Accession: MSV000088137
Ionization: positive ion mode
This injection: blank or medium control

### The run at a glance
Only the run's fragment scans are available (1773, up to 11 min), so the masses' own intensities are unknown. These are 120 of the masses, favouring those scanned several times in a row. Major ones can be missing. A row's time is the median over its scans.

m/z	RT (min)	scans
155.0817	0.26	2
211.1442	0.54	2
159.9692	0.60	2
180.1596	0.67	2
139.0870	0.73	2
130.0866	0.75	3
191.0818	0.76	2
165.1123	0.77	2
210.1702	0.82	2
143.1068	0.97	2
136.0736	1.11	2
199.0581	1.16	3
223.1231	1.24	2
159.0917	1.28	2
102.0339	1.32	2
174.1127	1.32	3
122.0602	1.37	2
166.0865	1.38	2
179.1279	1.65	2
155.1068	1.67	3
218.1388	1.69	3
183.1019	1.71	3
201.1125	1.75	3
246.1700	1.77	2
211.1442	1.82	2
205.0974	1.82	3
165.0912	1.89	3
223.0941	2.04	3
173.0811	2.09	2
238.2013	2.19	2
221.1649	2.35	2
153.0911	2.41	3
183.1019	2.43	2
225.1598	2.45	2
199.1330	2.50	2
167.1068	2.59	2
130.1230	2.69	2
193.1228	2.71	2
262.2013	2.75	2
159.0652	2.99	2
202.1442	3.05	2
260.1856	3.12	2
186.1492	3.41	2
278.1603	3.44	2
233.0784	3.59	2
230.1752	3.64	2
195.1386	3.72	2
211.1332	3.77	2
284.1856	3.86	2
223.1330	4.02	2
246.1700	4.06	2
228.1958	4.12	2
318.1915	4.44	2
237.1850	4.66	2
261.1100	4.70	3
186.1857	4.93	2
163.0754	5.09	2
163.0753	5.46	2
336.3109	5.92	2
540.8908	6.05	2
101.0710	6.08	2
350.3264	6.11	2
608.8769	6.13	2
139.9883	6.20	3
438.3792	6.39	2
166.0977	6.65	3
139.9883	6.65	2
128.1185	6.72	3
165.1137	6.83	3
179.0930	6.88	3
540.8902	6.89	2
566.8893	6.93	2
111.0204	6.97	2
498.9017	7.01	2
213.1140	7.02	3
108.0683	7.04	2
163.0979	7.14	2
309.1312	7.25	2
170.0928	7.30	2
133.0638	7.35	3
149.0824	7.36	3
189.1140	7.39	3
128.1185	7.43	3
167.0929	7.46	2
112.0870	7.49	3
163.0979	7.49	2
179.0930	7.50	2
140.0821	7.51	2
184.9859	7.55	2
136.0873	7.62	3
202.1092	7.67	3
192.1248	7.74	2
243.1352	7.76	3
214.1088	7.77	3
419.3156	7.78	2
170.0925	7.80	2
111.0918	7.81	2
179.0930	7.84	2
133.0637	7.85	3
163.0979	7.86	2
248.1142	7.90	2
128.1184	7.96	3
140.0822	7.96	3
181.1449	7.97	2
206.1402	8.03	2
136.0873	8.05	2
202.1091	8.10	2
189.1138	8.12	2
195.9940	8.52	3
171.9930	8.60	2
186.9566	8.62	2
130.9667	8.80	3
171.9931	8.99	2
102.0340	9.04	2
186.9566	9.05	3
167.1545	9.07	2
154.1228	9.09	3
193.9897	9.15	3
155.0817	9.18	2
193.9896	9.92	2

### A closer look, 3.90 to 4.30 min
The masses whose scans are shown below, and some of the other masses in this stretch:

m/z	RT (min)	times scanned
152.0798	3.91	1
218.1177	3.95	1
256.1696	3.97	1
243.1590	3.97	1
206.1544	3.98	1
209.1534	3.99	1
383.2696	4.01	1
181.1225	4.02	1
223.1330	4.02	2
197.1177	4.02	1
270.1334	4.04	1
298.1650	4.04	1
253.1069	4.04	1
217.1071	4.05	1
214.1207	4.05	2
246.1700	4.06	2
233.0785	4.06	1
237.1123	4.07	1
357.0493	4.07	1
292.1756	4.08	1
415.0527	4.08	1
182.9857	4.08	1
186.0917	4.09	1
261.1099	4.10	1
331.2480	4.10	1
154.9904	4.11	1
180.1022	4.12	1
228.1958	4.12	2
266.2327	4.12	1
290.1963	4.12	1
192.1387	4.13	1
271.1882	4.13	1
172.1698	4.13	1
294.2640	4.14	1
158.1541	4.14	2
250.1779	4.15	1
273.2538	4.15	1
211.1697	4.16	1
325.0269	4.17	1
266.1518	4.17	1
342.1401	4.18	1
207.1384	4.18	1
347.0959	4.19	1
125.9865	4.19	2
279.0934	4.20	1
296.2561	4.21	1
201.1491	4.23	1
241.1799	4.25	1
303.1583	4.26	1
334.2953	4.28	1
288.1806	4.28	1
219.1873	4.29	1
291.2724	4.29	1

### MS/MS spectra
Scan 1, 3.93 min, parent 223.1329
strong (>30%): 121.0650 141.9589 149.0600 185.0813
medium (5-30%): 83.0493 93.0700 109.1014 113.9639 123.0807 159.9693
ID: Likely formula C13H18O3 ([M+H]+, ion C13H19O3+).
Assigned peaks:
  149.0600: C9H9O2+ (loss of C4H10O)
  123.0807: C8H11O+
  121.0650: C8H9O+
  109.1014: C8H13+
  93.0700: C7H9+
  83.0493: C5H7O+

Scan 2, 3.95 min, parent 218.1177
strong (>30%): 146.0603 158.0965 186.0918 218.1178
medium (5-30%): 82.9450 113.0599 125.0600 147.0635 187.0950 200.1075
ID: Likely formula C13H15NO2 ([M+H]+, ion C13H16NO2+).
Assigned peaks:
  218.1178: precursor
  200.1075: C13H14NO+ (loss of H2O)
  186.0918: C12H12NO+ (loss of CH4O)
  158.0965: C11H12N+ (loss of C2H4O2)
  146.0603: C9H8NO+ (loss of C4H8O)
  125.0600: C7H9O2+ (loss of C6H7N)
  113.0599: C6H9O2+

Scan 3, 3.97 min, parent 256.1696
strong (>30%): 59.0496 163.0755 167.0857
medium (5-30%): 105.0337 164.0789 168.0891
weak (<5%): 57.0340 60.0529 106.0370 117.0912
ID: Ion formula C17H22NO+; adduct and structure open. Likely class: Benzene and substituted derivatives.
Assigned peaks:
  167.0857: C13H11+ (loss of C4H11NO)
  105.0337: C7H5O+
  59.0496: C3H7O+

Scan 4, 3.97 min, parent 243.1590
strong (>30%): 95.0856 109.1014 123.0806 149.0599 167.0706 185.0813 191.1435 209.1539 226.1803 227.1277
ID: Likely formula C13H22O4 ([M+H]+, ion C13H23O4+).
Assigned peaks:
  227.1277: C12H19O4+ (loss of CH4)
  185.0813: C9H13O4+ (loss of C4H10)
  123.0806: C8H11O+
  109.1014: C8H13+
  95.0856: C7H11+

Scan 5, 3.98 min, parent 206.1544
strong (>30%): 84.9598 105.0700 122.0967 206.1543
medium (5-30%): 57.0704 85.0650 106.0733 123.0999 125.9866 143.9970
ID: Likely formula C13H19NO ([M+H]+, ion C13H20NO+).
Assigned peaks:
  206.1543: precursor
  122.0967: C8H12N+ (loss of C5H8O)
  105.0700: C8H9+
  85.0650: C5H9O+
  57.0704: C4H9+

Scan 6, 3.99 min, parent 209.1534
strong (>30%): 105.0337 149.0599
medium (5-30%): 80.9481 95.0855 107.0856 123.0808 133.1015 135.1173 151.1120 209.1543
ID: Best ion formula, uncertain: C13H21O2+. Much of the strong signal is not assigned to this ion.

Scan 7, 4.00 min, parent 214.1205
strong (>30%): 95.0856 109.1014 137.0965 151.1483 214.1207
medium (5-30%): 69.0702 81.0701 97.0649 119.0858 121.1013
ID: Ion formula C12H17NNaO+; adduct and structure open. This ion alone may not settle the call.
Assigned peaks:
  214.1207: precursor
  137.0965: C9H13O+ (loss of C3H4NNa)
  121.1013: C9H13+ (loss of C3H4NNaO)
  119.0858: C9H11+ (loss of C3H6NNaO)
  109.1014: C8H13+
  97.0649: C6H9O+
  95.0856: C7H11+
  81.0701: C6H9+
  69.0702: C5H9+

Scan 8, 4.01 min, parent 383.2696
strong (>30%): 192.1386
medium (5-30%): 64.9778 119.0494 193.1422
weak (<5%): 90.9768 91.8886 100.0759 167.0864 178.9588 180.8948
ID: Likely DEET, CCN(CC)C(=O)c1cccc(C)c1 (C12H17NO, [2M+H]+). Likely class: Benzene and substituted derivatives. This ion alone may not settle the call.
Assigned peaks:
  192.1386: C12H18NO+
  119.0494: C8H7O+ (*C(=O)c1cccc(C)c1)

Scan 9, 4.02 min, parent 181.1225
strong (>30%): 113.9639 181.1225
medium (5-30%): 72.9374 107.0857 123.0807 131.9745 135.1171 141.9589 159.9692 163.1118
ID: Best ion formula, uncertain: C11H17O2+. This ion alone may not settle the call. Much of the strong signal is not assigned to this ion.

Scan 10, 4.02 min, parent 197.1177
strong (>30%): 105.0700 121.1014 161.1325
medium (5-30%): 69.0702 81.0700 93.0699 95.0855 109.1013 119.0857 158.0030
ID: Ion formula C11H17O3+; adduct and structure open.
Assigned peaks:
  121.1014: C9H13+ (loss of C2H4O3)
  119.0857: C9H11+ (loss of C2H6O3)
  109.1013: C8H13+ (loss of C3H4O3)
  105.0700: C8H9+ (loss of C3H8O3)
  95.0855: C7H11+
  93.0699: C7H9+
  81.0700: C6H9+
  69.0702: C5H9+

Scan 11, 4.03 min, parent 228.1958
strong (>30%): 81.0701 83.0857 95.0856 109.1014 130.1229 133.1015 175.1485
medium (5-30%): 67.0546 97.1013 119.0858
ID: Ion formula C13H26NO2+; adduct and structure open. Likely class: Fatty Acyls.
Assigned peaks:
  175.1485: C13H19+ (loss of 2 H2O + NH3)
  133.1015: C10H13+
  130.1229: C7H16NO+ (loss of C6H10O)
  119.0858: C9H11+
  109.1014: C8H13+
  97.1013: C7H13+
  95.0856: C7H11+
  83.0857: C6H11+
  81.0701: C6H9+
  67.0546: C5H7+

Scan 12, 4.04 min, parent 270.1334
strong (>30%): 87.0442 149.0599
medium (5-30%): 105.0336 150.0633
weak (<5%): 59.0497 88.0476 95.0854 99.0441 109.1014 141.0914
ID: Likely formula C13H16O5 ([M+NH4]+, ion C13H20NO5+). Likely class: Benzene and substituted derivatives.
Assigned peaks:
  149.0599: C9H9O2+
  105.0336: C7H5O+
  87.0442: C4H7O2+

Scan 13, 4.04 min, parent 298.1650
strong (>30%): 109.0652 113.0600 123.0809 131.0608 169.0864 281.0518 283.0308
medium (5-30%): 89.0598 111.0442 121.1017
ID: Likely formula C15H20O5 ([M+NH4]+, ion C15H24NO5+). This scan alone may not settle the call.
Ranked candidates for C15H20O5 [M+NH4]+:
  Phaseic acid, CC(C=CC1(O)C2(C)COC1(C)CC(=O)C2)=CC(=O)O: 32%
  other: 68%
Assigned peaks:
  169.0864: C9H13O3+
  123.0809: C8H11O+
  121.1017: C9H13+
  113.0600: C6H9O2+
  111.0442: C6H7O2+
  109.0652: C7H9O+
  89.0598: C4H9O2+

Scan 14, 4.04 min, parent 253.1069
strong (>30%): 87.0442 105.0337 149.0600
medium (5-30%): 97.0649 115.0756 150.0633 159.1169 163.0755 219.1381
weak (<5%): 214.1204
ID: Comes out with scan 12, and the two masses fit one molecule, C13H16O5, as [M+NH4]+ there and [M+H]+ here. That would make the ion C13H17O5+.
Assigned peaks:
  163.0755: C10H11O2+ (loss of C3H6O3)
  149.0600: C9H9O2+
  115.0756: C6H11O2+
  105.0337: C7H5O+
  97.0649: C6H9O+
  87.0442: C4H7O2+

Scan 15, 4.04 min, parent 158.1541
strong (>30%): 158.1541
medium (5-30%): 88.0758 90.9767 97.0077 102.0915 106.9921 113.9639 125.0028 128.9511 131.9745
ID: Ion formula C9H20NO+; adduct and structure open.

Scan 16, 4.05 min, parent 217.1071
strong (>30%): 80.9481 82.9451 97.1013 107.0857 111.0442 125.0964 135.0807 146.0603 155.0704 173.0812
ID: Ion formula C10H17O5+; adduct and structure open.
Assigned peaks:
  173.0812: C8H13O4+ (loss of C2H4O)
  155.0704: C8H11O3+ (loss of C2H6O2)
  135.0807: C9H11O+
  125.0964: C8H13O+ (loss of C2H4O4)
  111.0442: C6H7O2+
  107.0857: C8H11+
  97.1013: C7H13+

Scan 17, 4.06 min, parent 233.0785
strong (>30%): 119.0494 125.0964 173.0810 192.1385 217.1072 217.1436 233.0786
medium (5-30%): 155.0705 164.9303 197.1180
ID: Low-mass fragments fit 155.0705 C8H11O3+, 125.0964 C8H13O+.

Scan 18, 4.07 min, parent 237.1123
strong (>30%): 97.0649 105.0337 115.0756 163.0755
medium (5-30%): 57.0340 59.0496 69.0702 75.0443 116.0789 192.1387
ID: Likely formula C13H16O4 ([M+H]+, ion C13H17O4+). Likely class: Benzene and substituted derivatives.
Assigned peaks:
  163.0755: C10H11O2+ (loss of C3H6O2)
  115.0756: C6H11O2+
  105.0337: C7H5O+
  97.0649: C6H9O+
  75.0443: C3H7O2+
  69.0702: C5H9+
  59.0496: C3H7O+
  57.0340: C3H5O+

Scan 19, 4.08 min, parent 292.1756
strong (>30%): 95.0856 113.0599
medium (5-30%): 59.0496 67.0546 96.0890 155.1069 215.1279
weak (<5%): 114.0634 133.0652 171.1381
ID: Likely formula C13H22O6 ([M+NH4]+, ion C13H26NO6+). Likely class: Carboxylic acids and derivatives.
Ranked candidates for C13H22O6 [M+NH4]+:
  CC(=O)OC(C)CC(CC(C)OC(C)=O)OC(C)=O (in silico): 8%
  4,5-diacetyloxyheptan-3-yl acetate, CCC(OC(C)=O)C(OC(C)=O)C(CC)OC(C)=O: 4%
  (3,5-diacetyloxy-2,4-dimethylpentyl) acetate, CC(=O)OCC(C)C(OC(C)=O)C(C)COC(C)=O: 4%
  other: 84%
Assigned peaks:
  215.1279: C11H19O4+ (loss of C2H7NO2)
  171.1381: C10H19O2+
  155.1069: C9H15O2+
  113.0599: C6H9O2+
  95.0856: C7H11+
  67.0546: C5H7+
  59.0496: C3H7O+

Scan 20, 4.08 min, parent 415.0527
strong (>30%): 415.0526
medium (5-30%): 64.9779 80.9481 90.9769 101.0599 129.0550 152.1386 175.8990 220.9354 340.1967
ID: Low-mass fragments fit 129.0550 C6H9O3+, 101.0599 C5H9O2+.

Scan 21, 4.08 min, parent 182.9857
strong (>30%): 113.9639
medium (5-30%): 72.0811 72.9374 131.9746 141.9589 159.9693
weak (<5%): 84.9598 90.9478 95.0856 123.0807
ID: Likely inorganic or metal-containing ion.

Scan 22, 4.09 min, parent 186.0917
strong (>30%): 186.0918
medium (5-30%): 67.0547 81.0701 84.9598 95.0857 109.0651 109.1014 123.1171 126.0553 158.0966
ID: Best ion formula, uncertain: C12H12NO+. The call may need more than this one scan.

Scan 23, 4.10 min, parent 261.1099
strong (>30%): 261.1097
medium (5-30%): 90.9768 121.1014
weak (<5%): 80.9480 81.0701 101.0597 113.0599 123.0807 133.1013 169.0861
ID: Likely formula C13H18O4 ([M+Na]+, ion C13H18NaO4+). This ion alone may not settle the call.
Assigned peaks:
  261.1097: precursor
  169.0861: C9H13O3+ (loss of C4H5NaO)
  133.1013: C10H13+
  123.0807: C8H11O+
  121.1014: C9H13+
  113.0599: C6H9O2+
  101.0597: C5H9O2+
  81.0701: C6H9+

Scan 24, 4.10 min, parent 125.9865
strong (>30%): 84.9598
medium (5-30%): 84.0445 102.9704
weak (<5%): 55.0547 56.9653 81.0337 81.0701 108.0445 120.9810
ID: Probably not a sample metabolite as such: calcium adduct ion, CaC3H4NO2+.

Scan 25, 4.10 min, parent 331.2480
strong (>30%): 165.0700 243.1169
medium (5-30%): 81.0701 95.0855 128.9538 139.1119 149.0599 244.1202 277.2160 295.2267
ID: Likely formula C18H34O5 ([M+H]+, ion C18H35O5+).

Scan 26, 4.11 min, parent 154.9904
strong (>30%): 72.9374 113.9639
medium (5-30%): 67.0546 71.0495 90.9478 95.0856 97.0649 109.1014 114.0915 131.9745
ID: Probably not a sample metabolite as such: iron adduct ion, FeC4H7N2O+.

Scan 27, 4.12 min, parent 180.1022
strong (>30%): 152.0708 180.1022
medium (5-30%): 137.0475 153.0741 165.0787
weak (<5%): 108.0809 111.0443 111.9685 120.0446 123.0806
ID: Tentatively ethyl 4-(methylamino)benzoate, CCOC(=O)c1ccc(NC)cc1 (C10H13NO2, [M+H]+). Likely class: Benzene and substituted derivatives.
Ranked candidates for C10H13NO2 [M+H]+:
  ethyl 4-(methylamino)benzoate, CCOC(=O)c1ccc(NC)cc1: 53%
  other: 47%
Assigned peaks:
  180.1022: precursor
  165.0787: C9H11NO2+•
  152.0708: C8H10NO2+ (loss of C2H4)
  137.0475: C7H7NO2+•
  123.0806: C8H11O+ (loss of C2H3NO)
  111.0443: C6H7O2+ (loss of C4H7N)

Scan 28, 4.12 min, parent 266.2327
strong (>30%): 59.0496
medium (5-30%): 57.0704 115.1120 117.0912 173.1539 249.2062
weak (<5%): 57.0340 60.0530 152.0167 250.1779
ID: [M+NH4]+ of C13H28O4; a weak lead is Tri(propylene glycol) butyl ether, CCCCOCC(C)OCC(C)OCC(C)O or something close to it.
Ranked candidates for C13H28O4 [M+NH4]+:
  Tri(propylene glycol) butyl ether, CCCCOCC(C)OCC(C)OCC(C)O: 37%
  3-[3-(3-butoxypropoxy)propoxy]propan-1-ol, CCCCOCCCOCCCOCCCO: 14%
  other: 49%
Assigned peaks:
  249.2062: C13H29O4+ (loss of NH3)
  173.1539: C10H21O2+
  117.0912: C6H13O2+
  115.1120: C7H15O+
  59.0496: C3H7O+
  57.0704: C4H9+

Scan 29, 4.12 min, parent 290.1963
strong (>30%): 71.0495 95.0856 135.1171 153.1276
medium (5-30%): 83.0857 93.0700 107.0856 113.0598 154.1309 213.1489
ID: Likely formula C14H24O5 ([M+NH4]+, ion C14H28NO5+).
Assigned peaks:
  213.1489: C12H21O3+ (loss of C2H7NO2)
  153.1276: C10H17O+
  135.1171: C10H15+
  113.0598: C6H9O2+
  107.0856: C8H11+
  95.0856: C7H11+
  93.0700: C7H9+
  83.0857: C6H11+
  71.0495: C4H7O+

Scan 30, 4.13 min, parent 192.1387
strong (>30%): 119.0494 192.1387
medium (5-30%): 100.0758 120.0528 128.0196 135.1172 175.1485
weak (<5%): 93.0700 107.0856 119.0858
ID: Ion formula C12H18NO+; adduct and structure open.
Assigned peaks:
  192.1387: precursor
  135.1172: C10H15+ (loss of C2H3NO)
  119.0494: C8H7O+ (loss of C4H11N)
  107.0856: C8H11+ (loss of C4H7NO)
  100.0758: C5H10NO+ (loss of C7H8)
  93.0700: C7H9+ (loss of C5H9NO)

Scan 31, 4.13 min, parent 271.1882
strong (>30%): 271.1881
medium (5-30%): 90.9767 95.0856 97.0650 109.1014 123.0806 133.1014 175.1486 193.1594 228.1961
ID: Elutes with scan 28, and the two masses fit one molecule, C13H28O4, as [M+NH4]+ there and [M+Na]+ here. The ion is then C13H28NaO4+.
Assigned peaks:
  271.1881: precursor
  193.1594: C13H21O+
  175.1486: C13H19+
  133.1014: C10H13+
  123.0806: C8H11O+
  109.1014: C8H13+
  97.0650: C6H9O+
  95.0856: C7H11+

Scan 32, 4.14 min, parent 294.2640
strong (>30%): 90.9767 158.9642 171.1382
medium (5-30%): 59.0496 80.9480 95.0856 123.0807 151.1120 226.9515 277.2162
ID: Low-mass fragments fit 59.0496 C3H7O+.

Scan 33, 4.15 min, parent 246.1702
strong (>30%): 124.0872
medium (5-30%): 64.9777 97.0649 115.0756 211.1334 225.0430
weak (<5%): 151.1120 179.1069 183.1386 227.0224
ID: Likely formula C12H20O4 ([M+NH4]+, ion C12H24NO4+).

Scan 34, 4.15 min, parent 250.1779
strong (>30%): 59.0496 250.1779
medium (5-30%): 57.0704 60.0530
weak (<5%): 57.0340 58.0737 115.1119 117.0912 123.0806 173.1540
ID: Low-mass fragments fit 59.0496 C3H7O+, 57.0704 C4H9+.

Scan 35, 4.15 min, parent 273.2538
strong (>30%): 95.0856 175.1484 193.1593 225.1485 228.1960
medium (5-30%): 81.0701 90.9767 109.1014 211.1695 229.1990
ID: Tentative formulas, best first: C15H33N2O2+ 0.08. Mass differences fit C2H7N to 228.1960. Low-mass fragments fit 109.1014 C8H13+, 95.0856 C7H11+, 81.0701 C6H9+.

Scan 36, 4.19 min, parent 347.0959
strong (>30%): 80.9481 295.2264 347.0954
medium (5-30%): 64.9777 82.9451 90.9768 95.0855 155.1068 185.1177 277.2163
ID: Low-mass fragments fit 155.1068 C9H15O2+, 95.0855 C7H11+.

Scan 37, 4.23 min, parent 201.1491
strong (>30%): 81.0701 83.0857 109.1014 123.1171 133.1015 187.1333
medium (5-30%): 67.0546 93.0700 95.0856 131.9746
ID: Likely formula C11H20O3 ([M+H]+, ion C11H21O3+).
Assigned peaks:
  187.1333: C10H19O3+ (loss of CH2)
  133.1015: C10H13+
  123.1171: C9H15+ (loss of C2H6O3)
  109.1014: C8H13+ (loss of C3H8O3)
  95.0856: C7H11+
  93.0700: C7H9+
  83.0857: C6H11+
  81.0701: C6H9+
  67.0546: C5H7+

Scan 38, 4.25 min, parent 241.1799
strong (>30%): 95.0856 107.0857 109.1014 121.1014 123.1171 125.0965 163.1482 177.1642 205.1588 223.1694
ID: Likely formula C14H24O3 ([M+H]+, ion C14H25O3+).
Assigned peaks:
  223.1694: C14H23O2+ (loss of H2O)
  205.1588: C14H21O+ (loss of 2 H2O)
  177.1642: C13H21+ (loss of CH2O2 + H2O)
  163.1482: C12H19+ (loss of C2H6O3)
  125.0965: C8H13O+
  123.1171: C9H15+
  121.1014: C9H13+
  109.1014: C8H13+
  107.0857: C8H11+
  95.0856: C7H11+

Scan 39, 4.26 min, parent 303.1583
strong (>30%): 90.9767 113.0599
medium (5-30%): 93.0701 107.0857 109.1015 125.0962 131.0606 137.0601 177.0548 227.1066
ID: Best ion formula, uncertain: C16H24NaO4+. This ion alone may not settle the call.
Assigned peaks:
  177.0548: C10H9O3+
  137.0601: C8H9O2+
  125.0962: C8H13O+
  113.0599: C6H9O2+
  109.1015: C8H13+
  107.0857: C8H11+
  93.0701: C7H9+

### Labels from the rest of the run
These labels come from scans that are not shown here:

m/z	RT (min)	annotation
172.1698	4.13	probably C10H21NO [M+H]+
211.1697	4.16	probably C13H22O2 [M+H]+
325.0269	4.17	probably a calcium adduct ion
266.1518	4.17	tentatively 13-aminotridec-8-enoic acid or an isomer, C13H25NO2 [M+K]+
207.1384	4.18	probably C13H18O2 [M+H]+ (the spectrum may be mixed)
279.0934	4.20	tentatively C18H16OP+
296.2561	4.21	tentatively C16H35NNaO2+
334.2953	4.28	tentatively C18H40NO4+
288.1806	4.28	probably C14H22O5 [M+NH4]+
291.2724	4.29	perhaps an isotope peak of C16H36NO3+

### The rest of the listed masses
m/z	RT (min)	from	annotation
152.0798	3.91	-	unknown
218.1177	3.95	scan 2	probably C13H15NO2 [M+H]+
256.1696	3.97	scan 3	C17H22NO+
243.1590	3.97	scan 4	probably C13H22O4 [M+H]+
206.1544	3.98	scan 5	probably C13H19NO [M+H]+
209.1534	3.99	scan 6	tentatively C13H21O2+ (the spectrum may be mixed)
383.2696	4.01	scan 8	likely DEET, C12H17NO [2M+H]+
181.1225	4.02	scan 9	tentatively C11H17O2+ (the spectrum may be mixed)
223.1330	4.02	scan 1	probably C13H18O3 [M+H]+
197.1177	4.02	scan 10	C11H17O3+
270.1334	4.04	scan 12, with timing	probably [M+NH4]+ of the molecule that gives 253.1069 (C13H16O5)
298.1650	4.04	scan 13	probably C15H20O5 [M+NH4]+
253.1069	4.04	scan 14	probably C13H16O5 [M+H]+
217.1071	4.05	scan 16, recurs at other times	C10H17O5+ (perhaps background, or a peak's tail)
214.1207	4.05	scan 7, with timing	probably [M+Na]+ of the molecule that gives 383.2696 (likely DEET)
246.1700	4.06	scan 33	probably C12H20O4 [M+NH4]+
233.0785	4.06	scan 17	unknown
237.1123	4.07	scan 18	probably C13H16O4 [M+H]+
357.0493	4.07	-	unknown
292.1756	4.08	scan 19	probably C13H22O6 [M+NH4]+
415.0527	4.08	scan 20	unknown
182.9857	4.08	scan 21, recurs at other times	probably an inorganic or metal-containing ion (perhaps background, or a peak's tail)
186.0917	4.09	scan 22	tentatively C12H12NO+
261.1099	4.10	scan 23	probably C13H18O4 [M+Na]+
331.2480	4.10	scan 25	probably C18H34O5 [M+H]+
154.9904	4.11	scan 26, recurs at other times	probably an iron adduct ion (perhaps background, or a peak's tail)
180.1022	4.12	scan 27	tentatively ethyl 4-(methylamino)benzoate, C10H13NO2 [M+H]+
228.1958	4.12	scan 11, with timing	probably [M+H]+ of the molecule that gives 266.1518 (tentatively 13-aminotridec-8-enoic acid or an isomer)
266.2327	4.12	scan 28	tentatively Tri(propylene glycol) butyl ether or an isomer, C13H28O4 [M+NH4]+, usually a lab contaminant
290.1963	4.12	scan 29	probably C14H24O5 [M+NH4]+
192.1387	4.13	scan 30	C12H18NO+
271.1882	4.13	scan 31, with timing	probably [M+Na]+ of the molecule that gives 266.2327 (tentatively Tri(propylene glycol) butyl ether or an isomer), usually a lab contaminant
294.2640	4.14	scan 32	unknown
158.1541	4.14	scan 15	probably C9H20NO+
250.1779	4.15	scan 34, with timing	probably [M+Na]+ of the molecule that gives 266.1518 (tentatively 13-aminotridec-8-enoic acid or an isomer)
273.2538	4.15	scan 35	unknown
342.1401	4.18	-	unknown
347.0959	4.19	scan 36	unknown
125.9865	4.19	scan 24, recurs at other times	probably a calcium adduct ion (perhaps background, or a peak's tail)
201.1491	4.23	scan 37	probably C11H20O3 [M+H]+
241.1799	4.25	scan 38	probably C14H24O3 [M+H]+
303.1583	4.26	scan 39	tentatively C16H24NaO4+
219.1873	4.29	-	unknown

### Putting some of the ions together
- At 4.01 min, 2 masses probably come from one molecule, likely DEET (C12H17NO): 383.2696 [2M+H]+ and 214.1207 [M+Na]+.
- At 4.04 min, 2 masses probably come from one molecule, C13H16O5: 253.1069 [M+H]+ and 270.1334 [M+NH4]+.
- At 4.12 min, 2 masses probably come from one molecule, tentatively Tri(propylene glycol) butyl ether or an isomer (C13H28O4), usually a lab contaminant: 266.2327 [M+NH4]+ and 271.1882 [M+Na]+.
- At 4.17 min, 3 masses probably come from one molecule, tentatively 13-aminotridec-8-enoic acid or an isomer (C13H25NO2): 266.1518 [M+K]+, 228.1958 [M+H]+ and 250.1779 [M+Na]+.